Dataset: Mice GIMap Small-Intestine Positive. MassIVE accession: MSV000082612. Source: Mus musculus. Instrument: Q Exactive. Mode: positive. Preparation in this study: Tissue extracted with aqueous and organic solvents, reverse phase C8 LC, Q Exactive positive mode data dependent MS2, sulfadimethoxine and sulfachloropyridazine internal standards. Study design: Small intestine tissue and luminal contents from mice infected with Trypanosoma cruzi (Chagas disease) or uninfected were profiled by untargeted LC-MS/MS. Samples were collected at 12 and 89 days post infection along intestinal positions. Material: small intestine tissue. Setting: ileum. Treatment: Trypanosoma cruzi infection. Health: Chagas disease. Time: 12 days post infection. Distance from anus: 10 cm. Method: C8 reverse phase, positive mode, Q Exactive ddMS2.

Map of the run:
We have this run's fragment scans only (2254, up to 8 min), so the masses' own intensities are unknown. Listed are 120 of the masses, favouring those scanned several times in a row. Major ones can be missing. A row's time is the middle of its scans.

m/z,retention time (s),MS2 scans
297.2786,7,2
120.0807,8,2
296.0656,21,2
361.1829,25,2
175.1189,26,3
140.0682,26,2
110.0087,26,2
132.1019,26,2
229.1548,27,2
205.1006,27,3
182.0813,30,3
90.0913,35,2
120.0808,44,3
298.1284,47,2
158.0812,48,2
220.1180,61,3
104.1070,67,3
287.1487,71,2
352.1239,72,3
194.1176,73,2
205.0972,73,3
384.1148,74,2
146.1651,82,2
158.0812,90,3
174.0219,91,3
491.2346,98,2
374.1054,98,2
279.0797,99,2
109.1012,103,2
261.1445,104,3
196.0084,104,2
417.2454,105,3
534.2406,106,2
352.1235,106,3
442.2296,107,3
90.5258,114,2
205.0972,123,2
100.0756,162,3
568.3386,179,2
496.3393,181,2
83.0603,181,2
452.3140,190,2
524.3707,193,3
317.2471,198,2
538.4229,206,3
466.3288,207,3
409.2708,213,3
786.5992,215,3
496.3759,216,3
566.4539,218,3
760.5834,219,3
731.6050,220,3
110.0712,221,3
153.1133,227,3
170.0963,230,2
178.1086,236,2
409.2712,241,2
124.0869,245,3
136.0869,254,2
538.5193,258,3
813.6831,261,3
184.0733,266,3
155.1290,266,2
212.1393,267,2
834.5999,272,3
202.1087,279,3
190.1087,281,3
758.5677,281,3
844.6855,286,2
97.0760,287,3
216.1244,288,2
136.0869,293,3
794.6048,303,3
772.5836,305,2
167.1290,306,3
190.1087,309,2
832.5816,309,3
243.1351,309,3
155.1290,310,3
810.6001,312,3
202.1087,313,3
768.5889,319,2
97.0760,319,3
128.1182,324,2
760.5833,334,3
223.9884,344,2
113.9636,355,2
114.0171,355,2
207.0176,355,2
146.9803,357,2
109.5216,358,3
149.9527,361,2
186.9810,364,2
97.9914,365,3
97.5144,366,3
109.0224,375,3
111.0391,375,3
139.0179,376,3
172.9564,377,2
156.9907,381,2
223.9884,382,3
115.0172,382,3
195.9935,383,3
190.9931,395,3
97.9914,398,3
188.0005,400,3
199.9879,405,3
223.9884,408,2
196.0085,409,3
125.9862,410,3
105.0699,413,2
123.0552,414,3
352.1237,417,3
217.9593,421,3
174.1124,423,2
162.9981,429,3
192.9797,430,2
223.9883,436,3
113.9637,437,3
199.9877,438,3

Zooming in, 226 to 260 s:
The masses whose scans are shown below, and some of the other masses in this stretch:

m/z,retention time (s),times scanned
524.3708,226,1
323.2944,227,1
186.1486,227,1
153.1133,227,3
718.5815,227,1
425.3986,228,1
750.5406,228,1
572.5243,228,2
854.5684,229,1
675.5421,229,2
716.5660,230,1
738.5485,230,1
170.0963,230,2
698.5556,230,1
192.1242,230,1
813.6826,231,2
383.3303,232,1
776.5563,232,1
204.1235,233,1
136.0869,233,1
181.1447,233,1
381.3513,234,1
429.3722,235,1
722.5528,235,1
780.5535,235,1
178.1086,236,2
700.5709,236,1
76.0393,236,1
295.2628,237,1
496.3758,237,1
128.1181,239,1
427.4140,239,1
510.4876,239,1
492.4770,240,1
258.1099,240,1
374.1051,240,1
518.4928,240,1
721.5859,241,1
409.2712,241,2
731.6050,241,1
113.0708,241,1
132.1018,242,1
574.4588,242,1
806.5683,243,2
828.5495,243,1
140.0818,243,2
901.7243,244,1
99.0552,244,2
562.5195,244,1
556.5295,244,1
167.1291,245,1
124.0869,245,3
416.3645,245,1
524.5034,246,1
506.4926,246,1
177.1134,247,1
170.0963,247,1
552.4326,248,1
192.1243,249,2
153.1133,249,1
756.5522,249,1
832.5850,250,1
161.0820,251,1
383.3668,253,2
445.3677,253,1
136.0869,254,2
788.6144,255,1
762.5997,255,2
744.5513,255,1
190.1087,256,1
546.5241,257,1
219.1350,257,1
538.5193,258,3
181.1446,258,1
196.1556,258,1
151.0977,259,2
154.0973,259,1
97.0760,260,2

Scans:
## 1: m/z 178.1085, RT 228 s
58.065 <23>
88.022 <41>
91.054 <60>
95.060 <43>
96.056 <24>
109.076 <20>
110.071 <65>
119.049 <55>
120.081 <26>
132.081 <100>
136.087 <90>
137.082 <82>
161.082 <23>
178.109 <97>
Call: The ion is C8H12N5+. Confidence 1.00.
Assigned peaks: 58.065 C3H8N+; 95.060 C5H7N2+ loss of C3H5N3; 96.056 C4H6N3+ loss of C4H6N2; 109.076 C6H9N2+ loss of C2H3N3; 110.071 C5H8N3+ loss of C3H4N2; 136.087 C7H10N3+ loss of CH2N2; 137.082 C6H9N4+ loss of C2H3N; 161.082 C8H9N4+ loss of NH3; 178.109 C8H12N5+ precursor

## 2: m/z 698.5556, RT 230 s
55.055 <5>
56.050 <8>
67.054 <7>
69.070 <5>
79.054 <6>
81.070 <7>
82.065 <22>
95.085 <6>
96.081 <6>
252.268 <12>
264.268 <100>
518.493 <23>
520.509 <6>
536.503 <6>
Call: hexosylceramide; HexCer 18:1;O2/16:1; C40H75NO8; [M+H]+.
Assigned peaks: 55.055 C4H7+; 56.050 C3H6N+; 67.054 C5H7+; 69.070 C5H9+; 79.054 C6H7+; 81.070 C6H9+; 82.065 C5H8N+; 95.085 C7H11+; 96.081 C6H10N+; 252.268 C17H34N+; 264.268 C18H34N+; 518.493 C34H64NO2+; 520.509 C34H66NO2+; 536.503 C34H66NO3+

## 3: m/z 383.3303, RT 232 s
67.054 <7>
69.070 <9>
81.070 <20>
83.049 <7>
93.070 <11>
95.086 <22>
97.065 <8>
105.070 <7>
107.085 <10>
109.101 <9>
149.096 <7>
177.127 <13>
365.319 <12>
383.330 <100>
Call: The ion is C27H43O+. Confidence 1.00.
Assigned peaks: 67.054 C5H7+; 69.070 C5H9+; 81.070 C6H9+; 83.049 C5H7O+; 93.070 C7H9+; 95.086 C7H11+; 97.065 C6H9O+; 105.070 C8H9+; 107.085 C8H11+; 109.101 C8H13+; 149.096 C10H13O+; 177.127 C12H17O+; 365.319 C27H41+ loss of H2O; 383.330 C27H43O+ precursor
Candidates for C27H42O [M+H]+, with the chance of each: Cholest-4,6-Dien-3-One, CC(C)CCCC(C)C1CCC2C3C=CC4=CC(=O)CCC4(C)C3CCC12C: 0.50; 25-Dehydrovitamin D3, C=C(C)CCCC(C)C1CCC2C(=CC=C3CC(O)CCC3=C)CCCC21C: 0.06; C=C1CCC(O)CC1=CC=C1CCCC2(C)C(CC=CC(C)C(C)C)CCC12: 0.05; none of these: 0.39

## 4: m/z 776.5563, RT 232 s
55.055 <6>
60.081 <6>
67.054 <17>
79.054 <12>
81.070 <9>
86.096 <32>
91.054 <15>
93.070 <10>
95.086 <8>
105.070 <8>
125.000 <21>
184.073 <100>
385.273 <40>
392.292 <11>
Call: Ion formula probably C45H79NO7P+. Confidence 0.85.
Assigned peaks: 55.055 C4H7+; 60.081 C3H10N+; 67.054 C5H7+; 79.054 C6H7+; 81.070 C6H9+; 86.096 C5H12N+; 91.054 C7H7+; 93.070 C7H9+; 95.086 C7H11+; 105.070 C8H9+; 125.000 C2H6O4P+; 184.073 C5H15NO4P+; 385.273 C25H37O3+; 392.292 C20H43NO4P+

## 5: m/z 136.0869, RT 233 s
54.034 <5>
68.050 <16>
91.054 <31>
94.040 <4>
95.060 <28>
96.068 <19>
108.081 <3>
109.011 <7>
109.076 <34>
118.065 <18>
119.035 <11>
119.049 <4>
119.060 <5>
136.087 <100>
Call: The ion is C7H10N3+. Confidence 1.00.
Assigned peaks: 54.034 C3H4N+ loss of C4H6N2; 68.050 C4H6N+ loss of C3H4N2; 94.040 C4H4N3+ loss of C3H6; 95.060 C5H7N2+ loss of C2H3N; 109.076 C6H9N2+ loss of HCN; 119.060 C7H7N2+ loss of NH3; 136.087 C7H10N3+ precursor

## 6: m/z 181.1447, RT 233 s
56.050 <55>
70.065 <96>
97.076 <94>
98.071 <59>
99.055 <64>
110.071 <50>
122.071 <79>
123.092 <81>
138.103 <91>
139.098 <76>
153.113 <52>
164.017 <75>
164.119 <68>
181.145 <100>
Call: The ion is C9H17N4+. Confidence 0.98.
Assigned peaks: 56.050 C3H6N+; 70.065 C4H8N+; 97.076 C5H9N2+ loss of C4H8N2; 98.071 C4H8N3+ loss of C5H9N; 110.071 C5H8N3+ loss of C4H9N; 122.071 C6H8N3+ loss of C3H9N; 123.092 C7H11N2+ loss of C2H6N2; 138.103 C7H12N3+ loss of C2H5N; 139.098 C6H11N4+ loss of C3H6; 153.113 C7H13N4+ loss of C2H4; 164.119 C9H14N3+ loss of NH3; 181.145 C9H17N4+ precursor

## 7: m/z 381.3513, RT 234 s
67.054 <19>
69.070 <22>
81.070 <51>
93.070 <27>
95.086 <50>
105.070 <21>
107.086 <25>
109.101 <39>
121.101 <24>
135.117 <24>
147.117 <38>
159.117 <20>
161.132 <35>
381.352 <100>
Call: Likely formula C28H46O ([M+H-H2O]+, ion C28H45+). Confidence 0.72. Likely class: Steroids and steroid derivatives.
Assigned peaks: 67.054 C5H7+; 69.070 C5H9+; 81.070 C6H9+; 93.070 C7H9+; 95.086 C7H11+; 105.070 C8H9+; 107.086 C8H11+; 109.101 C8H13+; 121.101 C9H13+; 135.117 C10H15+; 147.117 C11H15+; 159.117 C12H15+; 161.132 C12H17+; 381.352 C28H45+ precursor
Candidates for C28H46O [M+H-H2O]+, with the chance of each: 24-Methylenecholesterol, C=C(CCC(C)C1CCC2C3CC=C4CC(O)CCC4(C)C3CCC12C)C(C)C: 0.12; none of these: 0.88

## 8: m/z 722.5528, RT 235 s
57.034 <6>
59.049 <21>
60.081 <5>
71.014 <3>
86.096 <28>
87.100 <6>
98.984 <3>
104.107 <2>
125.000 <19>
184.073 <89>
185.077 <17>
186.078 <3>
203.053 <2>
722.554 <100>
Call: By mass alone: 86.096 C5H12N+, 60.081 C3H10N+, 59.049 C3H7O+, 57.034 C3H5O+. No formula scored well. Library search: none.

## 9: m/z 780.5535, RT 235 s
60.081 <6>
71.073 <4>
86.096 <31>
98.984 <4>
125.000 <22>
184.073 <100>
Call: Lipid: PC 36:5 (C44H78NO8P, [M+H]+). Only the total of carbons and double bonds is known.
Assigned peaks: 60.081 C3H10N+; 86.096 C5H12N+; 98.984 H4O4P+; 125.000 C2H6O4P+; 184.073 C5H15NO4P+

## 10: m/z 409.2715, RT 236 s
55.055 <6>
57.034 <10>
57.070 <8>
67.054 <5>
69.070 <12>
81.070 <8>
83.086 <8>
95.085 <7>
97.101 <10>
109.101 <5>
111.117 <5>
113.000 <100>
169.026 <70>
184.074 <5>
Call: Likely formula C20H41O6P ([M+H]+, ion C20H42O6P+). Confidence 0.90.
Assigned peaks: 55.055 C4H7+; 57.034 C3H5O+; 57.070 C4H9+; 67.054 C5H7+; 69.070 C5H9+; 81.070 C6H9+; 83.086 C6H11+; 95.085 C7H11+; 97.101 C7H13+; 109.101 C8H13+; 111.117 C8H15+; 113.000 CH6O4P+; 169.026 C4H10O5P+
Candidates for C20H41O6P [M+H]+, with the chance of each: CCCCCCCCCCCCCCCC1OCC(COP(=O)(O)OC)O1 (in silico): 0.19; none of these: 0.81

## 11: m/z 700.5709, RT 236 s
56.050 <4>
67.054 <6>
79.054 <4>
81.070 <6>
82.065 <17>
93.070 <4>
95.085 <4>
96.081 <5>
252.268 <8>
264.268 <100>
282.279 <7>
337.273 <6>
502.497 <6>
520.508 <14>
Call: [M+H]+ of HexCer 18:1;O2/16:0, C40H77NO8 (rule-based lipid annotation). Double-bond positions are not determined.
Assigned peaks: 67.054 C5H7+; 81.070 C6H9+; 82.065 C5H8N+; 95.085 C7H11+; 96.081 C6H10N+; 252.268 C17H34N+; 264.268 C18H34N+; 282.279 C18H36NO+; 337.273 C21H37O3+; 502.497 C34H64NO+; 520.508 C34H66NO2+

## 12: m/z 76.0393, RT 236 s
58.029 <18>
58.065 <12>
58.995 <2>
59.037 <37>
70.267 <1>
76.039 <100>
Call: Likely formula C2H5NO2 ([M+H]+, ion C2H6NO2+). Confidence 0.99.
Assigned peaks: 58.029 C2H4NO+ loss of H2O; 76.039 C2H6NO2+ precursor
Candidates for C2H5NO2 [M+H]+, with the chance of each: aci-nitroethane, CC=[N+]([O-])O: 0.22; Acetohydroxamic acid, CC(=O)NO: 0.11; N-hydroxy-N-methylformamide, CN(O)C=O: 0.04; N-methoxymethanimine oxide, C=[N+]([O-])OC: 0.03; none of these: 0.60

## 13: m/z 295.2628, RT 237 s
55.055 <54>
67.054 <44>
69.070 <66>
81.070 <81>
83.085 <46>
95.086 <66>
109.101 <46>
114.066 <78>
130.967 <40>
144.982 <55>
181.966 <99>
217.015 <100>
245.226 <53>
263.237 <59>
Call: The ion is C19H35O2+. Confidence 0.98.
Assigned peaks: 55.055 C4H7+; 67.054 C5H7+; 69.070 C5H9+; 81.070 C6H9+; 83.085 C6H11+; 95.086 C7H11+; 109.101 C8H13+; 245.226 C18H29+; 263.237 C18H31O+ loss of CH4O

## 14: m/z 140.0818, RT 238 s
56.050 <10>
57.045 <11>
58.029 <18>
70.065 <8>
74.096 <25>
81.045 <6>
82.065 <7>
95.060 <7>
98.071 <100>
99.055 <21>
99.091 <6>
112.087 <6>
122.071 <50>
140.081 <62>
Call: Likely formula C6H9N3O ([M+H]+, ion C6H10N3O+). Confidence 0.94.
Assigned peaks: 56.050 C3H6N+ loss of C3H4N2O; 57.045 C2H5N2+ loss of C4H5NO; 58.029 C2H4NO+ loss of C4H6N2; 70.065 C4H8N+ loss of C2H2N2O; 81.045 C4H5N2+ loss of C2H5NO; 82.065 C5H8N+ loss of CH2N2O; 95.060 C5H7N2+ loss of CH3NO; 98.071 C4H8N3+ loss of C2H2O; 99.055 C4H7N2O+ loss of C2H3N; 112.087 C5H10N3+ loss of CO; 122.071 C6H8N3+ loss of H2O; 140.081 C6H10N3O+ precursor

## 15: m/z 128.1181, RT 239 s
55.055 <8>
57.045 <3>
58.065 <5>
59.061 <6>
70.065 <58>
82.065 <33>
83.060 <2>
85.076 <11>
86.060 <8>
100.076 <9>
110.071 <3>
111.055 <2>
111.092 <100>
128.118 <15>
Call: Likely formula C6H13N3 ([M+H]+, ion C6H14N3+). Confidence 0.90.
Assigned peaks: 55.055 C4H7+ loss of C2H7N3; 58.065 C3H8N+ loss of C3H6N2; 59.061 C2H7N2+ loss of C4H7N; 70.065 C4H8N+ loss of C2H6N2; 82.065 C5H8N+ loss of CH6N2; 85.076 C4H9N2+ loss of C2H5N; 111.092 C6H11N2+ loss of NH3; 128.118 C6H14N3+ precursor
Candidates for C6H13N3 [M+H]+, with the chance of each: 2-(2-methyl-4,5-dihydroimidazol-1-yl)ethanamine, CC1=NCCN1CCN: 0.23; (2-methyl-1,4,5,6-tetrahydropyrimidin-6-yl)methanamine, CC1=NCCC(CN)N1: 0.06; 2,6-dimethyl-1,4,5,6-tetrahydropyrimidin-4-amine, CC1=NC(N)CC(C)N1: 0.04; none of these: 0.67

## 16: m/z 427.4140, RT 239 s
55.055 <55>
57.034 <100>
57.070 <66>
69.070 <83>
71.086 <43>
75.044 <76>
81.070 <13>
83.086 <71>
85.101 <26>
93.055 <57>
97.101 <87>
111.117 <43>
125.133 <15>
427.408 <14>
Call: Tentatively the lipid MG O-24:1 (C27H54O3, [M+H]+). Confidence 0.72.
Assigned peaks: 55.055 C4H7+; 57.034 C3H5O+; 57.070 C4H9+; 69.070 C5H9+; 71.086 C5H11+; 75.044 C3H7O2+; 81.070 C6H9+; 83.086 C6H11+; 85.101 C6H13+; 93.055 C3H9O3+; 97.101 C7H13+; 111.117 C8H15+; 125.133 C9H17+

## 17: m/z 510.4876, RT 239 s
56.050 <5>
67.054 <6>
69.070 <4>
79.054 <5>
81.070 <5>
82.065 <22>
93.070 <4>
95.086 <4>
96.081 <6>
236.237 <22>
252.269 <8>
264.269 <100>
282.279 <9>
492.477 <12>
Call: [M+H]+ of Cer 18:1;O2/14:0, C32H63NO3 (rule-based lipid annotation).
Assigned peaks: 56.050 C3H6N+; 67.054 C5H7+; 79.054 C6H7+; 81.070 C6H9+; 82.065 C5H8N+; 93.070 C7H9+; 95.086 C7H11+; 96.081 C6H10N+; 236.237 C16H30N+; 252.269 C17H34N+; 264.269 C18H34N+; 282.279 C18H36NO+; 492.477 C32H62NO2+ loss of H2O

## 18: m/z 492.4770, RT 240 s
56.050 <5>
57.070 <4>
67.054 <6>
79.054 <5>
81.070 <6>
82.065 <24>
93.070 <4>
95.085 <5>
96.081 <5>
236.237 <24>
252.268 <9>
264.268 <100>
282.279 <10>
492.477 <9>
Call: Comes out with scan 17, and the two masses fit one molecule, C32H63NO3, as [M+H]+ there and [M+H-H2O]+ here. The fragments point to ceramide: Cer 18:1;O2/14:0, C32H63NO3, [M+H-H2O]+.
Assigned peaks: 56.050 C3H6N+; 67.054 C5H7+; 79.054 C6H7+; 81.070 C6H9+; 82.065 C5H8N+; 93.070 C7H9+; 95.085 C7H11+; 96.081 C6H10N+; 236.237 C16H30N+; 252.268 C17H34N+; 264.268 C18H34N+; 282.279 C18H36NO+; 492.477 C32H62NO2+ precursor

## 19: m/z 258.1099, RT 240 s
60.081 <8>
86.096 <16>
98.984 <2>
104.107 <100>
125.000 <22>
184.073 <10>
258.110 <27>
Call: The ion is C8H21NO6P+. Confidence 1.00.
Assigned peaks: 60.081 C3H10N+; 86.096 C5H12N+; 104.107 C5H14NO+; 125.000 C2H6O4P+; 184.073 C5H15NO4P+ loss of C3H6O2; 258.110 C8H21NO6P+ precursor

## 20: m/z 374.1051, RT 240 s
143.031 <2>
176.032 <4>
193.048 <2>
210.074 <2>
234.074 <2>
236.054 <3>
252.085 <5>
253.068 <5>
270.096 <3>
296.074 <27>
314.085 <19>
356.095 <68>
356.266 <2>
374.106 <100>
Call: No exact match. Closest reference: N-acetylneuraminate, CC(=O)NC1C(O)CC(O)(C(=O)O)OC1C(O)C(O)CO ([M+Na]+ 332.0952), shifted by +42.0106 (+C2H2O). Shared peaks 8, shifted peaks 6. Ion C13H21NNaO10+, neutral C13H21NO10. Most simply an acetyl group added, position undetermined. The link is tentative.
Assigned peaks: 143.031 C4H8NaO4+; 176.032 C7H7NNaO3+; 210.074 C8H13NNaO4+; 234.074 C10H13NNaO4+; 236.054 C9H11NNaO5+; 252.085 C10H15NNaO5+; 253.068 C10H14NaO6+; 270.096 C10H17NNaO6+; 296.074 C11H15NNaO7+ loss of C2H6O3; 314.085 C11H17NNaO8+ loss of C2H4O2; 356.095 C13H19NNaO9+ loss of H2O; 374.106 C13H21NNaO10+ precursor

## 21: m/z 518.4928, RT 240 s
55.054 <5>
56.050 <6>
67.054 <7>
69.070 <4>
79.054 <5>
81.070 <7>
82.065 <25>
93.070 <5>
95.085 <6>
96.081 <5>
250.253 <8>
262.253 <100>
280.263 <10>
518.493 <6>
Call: Tentatively the lipid Cer 34:2;O2 (C34H65NO3, [M+H-H2O]+). Confidence 0.60.
Assigned peaks: 55.054 C4H7+; 56.050 C3H6N+; 67.054 C5H7+; 79.054 C6H7+; 81.070 C6H9+; 82.065 C5H8N+; 93.070 C7H9+; 95.085 C7H11+; 96.081 C6H10N+; 250.253 C17H32N+; 262.253 C18H32N+; 280.263 C18H34NO+; 518.493 C34H64NO2+ precursor

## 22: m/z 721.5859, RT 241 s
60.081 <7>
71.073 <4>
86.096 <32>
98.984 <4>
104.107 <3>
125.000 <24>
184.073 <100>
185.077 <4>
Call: Ranked ion formulas (unconfirmed): C39H82N2O7P+ 0.57. If right, neutral C39H81N2O7P, [M+H]+. Assuming C39H82N2O7P+: fragment formulas: 184.073 C5H15NO4P+, 125.000 C2H6O4P+, 86.096 C5H12N+, 60.081 C3H10N+. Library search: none.

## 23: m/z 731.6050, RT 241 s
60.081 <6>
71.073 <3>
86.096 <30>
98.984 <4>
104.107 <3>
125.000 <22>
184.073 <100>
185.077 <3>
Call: Fragments are those of a sphingomyelin. Mass fits SM 36:1;O2, C41H83N2O6P, as [M+H]+.
Assigned peaks: 60.081 C3H10N+; 86.096 C5H12N+; 125.000 C2H6O4P+; 184.073 C5H15NO4P+

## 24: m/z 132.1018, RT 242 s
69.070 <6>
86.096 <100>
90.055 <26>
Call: Tentatively Leucine, CC(C)CC(N)C(=O)O or a related isomer (C6H13NO2, [M+H]+). Confidence 0.55.
Assigned peaks: 69.070 C5H9+ loss of CH5NO2; 86.096 C5H12N+ loss of CH2O2; 90.055 C3H8NO2+ loss of C3H6

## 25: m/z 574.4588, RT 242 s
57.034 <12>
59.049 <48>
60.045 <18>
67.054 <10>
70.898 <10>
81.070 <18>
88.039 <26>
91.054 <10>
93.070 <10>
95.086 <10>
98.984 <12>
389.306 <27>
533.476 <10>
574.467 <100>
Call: By mass alone: 95.086 C7H11+, 93.070 C7H9+, 91.054 C7H7+, 88.039 C3H6NO2+, 81.070 C6H9+, 67.054 C5H7+, 60.045 C2H6NO+, 59.049 C3H7O+, 57.034 C3H5O+. Possible markers: 91.054 (benzyl or tropylium). Ranked ion formulas (unconfirmed): C32H65NO5P+ 0.22. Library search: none.

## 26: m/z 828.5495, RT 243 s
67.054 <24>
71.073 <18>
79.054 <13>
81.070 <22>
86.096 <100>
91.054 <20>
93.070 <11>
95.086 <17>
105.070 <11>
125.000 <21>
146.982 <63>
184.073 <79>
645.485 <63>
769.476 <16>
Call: Likely formula C46H80NO8P ([M+Na]+, ion C46H80NNaO8P+). Confidence 0.84. Likely class: Glycerophospholipids.
Assigned peaks: 67.054 C5H7+; 79.054 C6H7+; 81.070 C6H9+; 86.096 C5H12N+; 91.054 C7H7+; 93.070 C7H9+; 95.086 C7H11+; 105.070 C8H9+; 146.982 C2H5NaO4P+; 769.476 C43H71NaO8P+ loss of C3H9N

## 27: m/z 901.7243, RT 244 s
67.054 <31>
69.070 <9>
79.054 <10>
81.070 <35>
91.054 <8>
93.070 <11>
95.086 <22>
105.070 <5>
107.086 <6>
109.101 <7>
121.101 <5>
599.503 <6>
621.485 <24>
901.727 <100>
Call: Ion formula probably C57H98NaO6+.
Assigned peaks: 67.054 C5H7+; 69.070 C5H9+; 79.054 C6H7+; 81.070 C6H9+; 91.054 C7H7+; 93.070 C7H9+; 95.086 C7H11+; 105.070 C8H9+; 107.086 C8H11+; 109.101 C8H13+; 121.101 C9H13+; 621.485 C39H66NaO4+; 901.727 C57H98NaO6+ precursor

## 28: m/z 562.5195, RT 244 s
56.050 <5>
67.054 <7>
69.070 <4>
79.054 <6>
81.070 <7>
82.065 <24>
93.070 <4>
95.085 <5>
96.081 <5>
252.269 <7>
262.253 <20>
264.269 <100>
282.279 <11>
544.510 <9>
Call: [M+H]+ of Cer 18:1;O2/18:2, C36H67NO3 (rule-based lipid annotation).
Assigned peaks: 56.050 C3H6N+; 67.054 C5H7+; 69.070 C5H9+; 79.054 C6H7+; 81.070 C6H9+; 82.065 C5H8N+; 93.070 C7H9+; 95.085 C7H11+; 96.081 C6H10N+; 252.269 C17H34N+; 262.253 C18H32N+; 264.269 C18H34N+; 282.279 C18H36NO+; 544.510 C36H66NO2+ loss of H2O

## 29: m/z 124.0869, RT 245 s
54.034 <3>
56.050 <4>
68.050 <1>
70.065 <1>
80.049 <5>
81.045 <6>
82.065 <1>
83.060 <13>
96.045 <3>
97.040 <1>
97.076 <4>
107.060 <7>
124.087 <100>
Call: The ion is C6H10N3+. Confidence 1.00.
Assigned peaks: 54.034 C3H4N+ loss of C3H6N2; 56.050 C3H6N+ loss of C3H4N2; 68.050 C4H6N+ loss of C2H4N2; 70.065 C4H8N+ loss of C2H2N2; 80.049 C5H6N+ loss of CH4N2; 81.045 C4H5N2+ loss of C2H5N; 82.065 C5H8N+ loss of CH2N2; 83.060 C4H7N2+ loss of C2H3N; 97.076 C5H9N2+ loss of HCN; 107.060 C6H7N2+ loss of NH3; 124.087 C6H10N3+ precursor

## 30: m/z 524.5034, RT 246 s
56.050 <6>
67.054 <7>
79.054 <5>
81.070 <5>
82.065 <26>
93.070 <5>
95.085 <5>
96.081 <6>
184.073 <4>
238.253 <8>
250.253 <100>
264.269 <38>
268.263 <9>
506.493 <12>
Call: Lipid: Cer 33:1;O2 (C33H65NO3, [M+H]+).
Assigned peaks: 56.050 C3H6N+; 67.054 C5H7+; 79.054 C6H7+; 81.070 C6H9+; 82.065 C5H8N+; 93.070 C7H9+; 95.085 C7H11+; 96.081 C6H10N+; 238.253 C16H32N+; 250.253 C17H32N+; 264.269 C18H34N+; 268.263 C17H34NO+; 506.493 C33H64NO2+ loss of H2O

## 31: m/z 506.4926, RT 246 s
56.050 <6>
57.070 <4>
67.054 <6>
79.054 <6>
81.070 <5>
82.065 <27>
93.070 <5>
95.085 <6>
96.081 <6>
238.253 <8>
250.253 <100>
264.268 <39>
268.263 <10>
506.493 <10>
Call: Comes out with scan 30, and together they fit one molecule, C33H65NO3, as [M+H]+ there and [M+H-H2O]+ here. Fragments are those of a ceramide. Mass fits Cer 33:1;O2, C33H65NO3, as [M+H-H2O]+.
Assigned peaks: 56.050 C3H6N+; 67.054 C5H7+; 79.054 C6H7+; 81.070 C6H9+; 82.065 C5H8N+; 93.070 C7H9+; 95.085 C7H11+; 96.081 C6H10N+; 238.253 C16H32N+; 250.253 C17H32N+; 264.268 C18H34N+; 268.263 C17H34NO+; 506.493 C33H64NO2+ precursor

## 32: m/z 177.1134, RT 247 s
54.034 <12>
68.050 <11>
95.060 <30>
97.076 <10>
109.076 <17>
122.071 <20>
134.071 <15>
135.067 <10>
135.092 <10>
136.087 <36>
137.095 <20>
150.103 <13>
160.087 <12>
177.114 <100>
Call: The ion is C9H13N4+. Confidence 1.00.
Assigned peaks: 54.034 C3H4N+; 68.050 C4H6N+; 95.060 C5H7N2+ loss of C4H6N2; 97.076 C5H9N2+ loss of C4H4N2; 109.076 C6H9N2+ loss of C3H4N2; 122.071 C6H8N3+ loss of C3H5N; 134.071 C7H8N3+ loss of C2H5N; 135.067 C6H7N4+ loss of C3H6; 135.092 C8H11N2+ loss of CH2N2; 136.087 C7H10N3+ loss of C2H3N; 137.095 C7H11N3+•; 150.103 C8H12N3+ loss of HCN; 160.087 C9H10N3+ loss of NH3; 177.114 C9H13N4+ precursor

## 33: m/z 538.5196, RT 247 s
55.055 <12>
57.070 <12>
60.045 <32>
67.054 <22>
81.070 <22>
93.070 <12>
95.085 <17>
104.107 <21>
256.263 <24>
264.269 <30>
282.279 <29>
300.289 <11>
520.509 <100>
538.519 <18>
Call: [M+H]+ of Cer 18:1;O2/16:0, C34H67NO3 (rule-based lipid annotation). Double-bond positions are not determined.
Assigned peaks: 55.055 C4H7+; 57.070 C4H9+; 60.045 C2H6NO+; 67.054 C5H7+; 81.070 C6H9+; 93.070 C7H9+; 95.085 C7H11+; 256.263 C16H34NO+; 264.269 C18H34N+; 282.279 C18H36NO+; 300.289 C18H38NO2+; 520.509 C34H66NO2+ loss of H2O; 538.519 C34H68NO3+ precursor

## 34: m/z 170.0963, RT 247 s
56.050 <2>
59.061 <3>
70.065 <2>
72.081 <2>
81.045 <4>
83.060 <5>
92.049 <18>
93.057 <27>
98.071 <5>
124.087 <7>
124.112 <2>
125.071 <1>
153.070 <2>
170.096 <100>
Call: The ion is C12H12N+. Confidence 1.00.
Assigned peaks: 56.050 C3H6N+; 70.065 C4H8N+; 92.049 C6H6N+ loss of C6H6; 93.057 C6H7N+•; 153.070 C12H9+ loss of NH3; 170.096 C12H12N+ precursor

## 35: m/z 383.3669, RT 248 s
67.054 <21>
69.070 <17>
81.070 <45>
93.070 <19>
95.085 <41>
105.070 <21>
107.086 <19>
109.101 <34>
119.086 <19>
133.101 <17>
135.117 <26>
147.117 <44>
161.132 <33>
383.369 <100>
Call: The ion is C28H47+. Confidence 1.00.
Assigned peaks: 67.054 C5H7+; 69.070 C5H9+; 81.070 C6H9+; 93.070 C7H9+; 95.085 C7H11+; 105.070 C8H9+; 107.086 C8H11+; 109.101 C8H13+; 119.086 C9H11+; 133.101 C10H13+; 135.117 C10H15+; 147.117 C11H15+; 161.132 C12H17+; 383.369 C28H47+ precursor
Candidates, with the chance of each: Campesterol, CC(C)C(C)CCC(C)C1CCC2C3CC=C4CC(O)CCC4(C)C3CCC12C as [M+H-H2O]+: 0.26; 6alpha-hydroxycampestanol, CC(C)C(C)CCC(C)C1CCC2C3CC(O)C4CC(O)CCC4(C)C3CCC12C as [M+H-2H2O]+: 0.04; none of these: 0.70

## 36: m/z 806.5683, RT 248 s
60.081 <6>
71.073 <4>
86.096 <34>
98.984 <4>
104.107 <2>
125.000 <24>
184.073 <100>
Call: Comes out with scan 26, and the two masses fit one molecule, C46H80NO8P, as [M+Na]+ there and [M+H]+ here. Level 3: PC 38:6 | C46H80NO8P | [M+H]+.
Assigned peaks: 60.081 C3H10N+; 86.096 C5H12N+; 98.984 H4O4P+; 125.000 C2H6O4P+; 184.073 C5H15NO4P+

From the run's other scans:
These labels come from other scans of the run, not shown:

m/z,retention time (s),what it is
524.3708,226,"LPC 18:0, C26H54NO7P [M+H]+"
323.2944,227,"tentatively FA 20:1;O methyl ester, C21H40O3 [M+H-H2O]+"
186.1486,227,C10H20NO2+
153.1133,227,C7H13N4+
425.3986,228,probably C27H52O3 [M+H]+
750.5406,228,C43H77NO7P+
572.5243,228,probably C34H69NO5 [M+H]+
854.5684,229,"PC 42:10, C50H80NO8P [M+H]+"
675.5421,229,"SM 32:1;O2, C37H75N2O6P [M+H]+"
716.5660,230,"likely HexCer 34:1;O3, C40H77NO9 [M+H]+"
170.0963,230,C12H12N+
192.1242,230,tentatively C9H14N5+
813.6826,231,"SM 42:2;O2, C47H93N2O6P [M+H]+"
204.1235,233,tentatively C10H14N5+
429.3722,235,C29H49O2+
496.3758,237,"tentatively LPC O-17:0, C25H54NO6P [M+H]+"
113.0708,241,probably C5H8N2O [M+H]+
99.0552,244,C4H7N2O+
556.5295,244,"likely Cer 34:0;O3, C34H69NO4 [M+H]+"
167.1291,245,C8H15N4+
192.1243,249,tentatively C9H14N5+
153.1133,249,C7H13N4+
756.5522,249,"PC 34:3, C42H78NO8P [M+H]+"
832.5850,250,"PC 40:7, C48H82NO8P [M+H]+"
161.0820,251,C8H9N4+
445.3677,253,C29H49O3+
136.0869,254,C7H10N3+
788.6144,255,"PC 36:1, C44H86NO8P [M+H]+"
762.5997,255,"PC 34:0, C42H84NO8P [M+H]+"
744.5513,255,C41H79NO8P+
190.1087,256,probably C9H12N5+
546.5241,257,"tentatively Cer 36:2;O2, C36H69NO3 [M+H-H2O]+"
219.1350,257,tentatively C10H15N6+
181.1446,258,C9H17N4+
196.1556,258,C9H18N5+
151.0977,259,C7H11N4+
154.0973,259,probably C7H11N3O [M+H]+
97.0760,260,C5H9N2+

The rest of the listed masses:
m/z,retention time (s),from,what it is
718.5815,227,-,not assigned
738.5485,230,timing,probably [M+Na]+ of the molecule that gives 716.5660 (likely HexCer 34:1;O3)
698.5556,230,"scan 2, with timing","HexCer 18:1;O2/16:1, C40H75NO8 [M+H]+, though it may just be [M+H-H2O]+ of the molecule that gives 716.5660 (likely HexCer 34:1;O3)"
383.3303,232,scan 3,C27H43O+
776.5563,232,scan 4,tentatively C45H79NO7P+
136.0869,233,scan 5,C7H10N3+
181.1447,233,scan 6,C9H17N4+
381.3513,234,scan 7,probably C28H46O [M+H-H2O]+
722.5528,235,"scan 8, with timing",probably [M+Na]+ of the molecule that gives 700.5709 (HexCer 18:1;O2/16:0)
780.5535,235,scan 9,"PC 36:5, C44H78NO8P [M+H]+"
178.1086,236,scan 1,C8H12N5+
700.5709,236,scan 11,"HexCer 18:1;O2/16:0, C40H77NO8 [M+H]+"
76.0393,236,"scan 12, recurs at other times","probably C2H5NO2 [M+H]+ (perhaps background, or a peak's tail)"
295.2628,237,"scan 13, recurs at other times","C19H35O2+ (perhaps background, or a peak's tail)"
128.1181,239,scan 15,probably C6H13N3 [M+H]+
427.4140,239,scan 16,"tentatively MG O-24:1, C27H54O3 [M+H]+"
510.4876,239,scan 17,"Cer 18:1;O2/14:0, C32H63NO3 [M+H]+"
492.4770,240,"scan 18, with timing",probably [M+H-H2O]+ of the molecule that gives 510.4876 (Cer 18:1;O2/14:0)
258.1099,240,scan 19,C8H21NO6P+
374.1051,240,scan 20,probably C13H21NO10 [M+Na]+
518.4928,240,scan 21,"tentatively Cer 34:2;O2, C34H65NO3 [M+H-H2O]+"
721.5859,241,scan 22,not assigned
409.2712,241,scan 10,probably C20H41O6P [M+H]+
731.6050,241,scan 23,"SM 36:1;O2, C41H83N2O6P [M+H]+"
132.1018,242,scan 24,"tentatively Leucine or an isomer, C6H13NO2 [M+H]+"
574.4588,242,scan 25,not assigned
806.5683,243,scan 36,"PC 38:6, C46H80NO8P [M+H]+"
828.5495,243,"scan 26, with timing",probably [M+Na]+ of the molecule that gives 806.5683 (PC 38:6)
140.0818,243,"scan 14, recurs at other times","probably C6H9N3O [M+H]+ (perhaps background, or a peak's tail)"
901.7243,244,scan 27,tentatively C57H98NaO6+
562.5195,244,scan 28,"Cer 18:1;O2/18:2, C36H67NO3 [M+H]+"
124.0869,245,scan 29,C6H10N3+
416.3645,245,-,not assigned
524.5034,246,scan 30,"Cer 33:1;O2, C33H65NO3 [M+H]+"
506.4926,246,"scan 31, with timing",probably [M+H-H2O]+ of the molecule that gives 524.5034 (Cer 33:1;O2)
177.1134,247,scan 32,C9H13N4+
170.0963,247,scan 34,C12H12N+
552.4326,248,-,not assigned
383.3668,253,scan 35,C28H47+
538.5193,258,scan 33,"Cer 18:1;O2/16:0, C34H67NO3 [M+H]+"

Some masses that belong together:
- At 230 s, 2 masses probably come from one molecule, likely HexCer 34:1;O3 (C40H77NO9): 716.5660 [M+H]+ and 738.5485 [M+Na]+.
- At 236 s, 2 masses probably come from one molecule, HexCer 18:1;O2/16:0 (C40H77NO8): 700.5709 [M+H]+ and 722.5528 [M+Na]+.
- At 239 s, 2 masses probably come from one molecule, Cer 18:1;O2/14:0 (C32H63NO3): 510.4876 [M+H]+ and 492.4770 [M+H-H2O]+.
- At 243 s, 2 masses probably come from one molecule, PC 38:6 (C46H80NO8P): 806.5683 [M+H]+ and 828.5495 [M+Na]+.
- At 246 s, 2 masses probably come from one molecule, Cer 33:1;O2 (C33H65NO3): 524.5034 [M+H]+ and 506.4926 [M+H-H2O]+.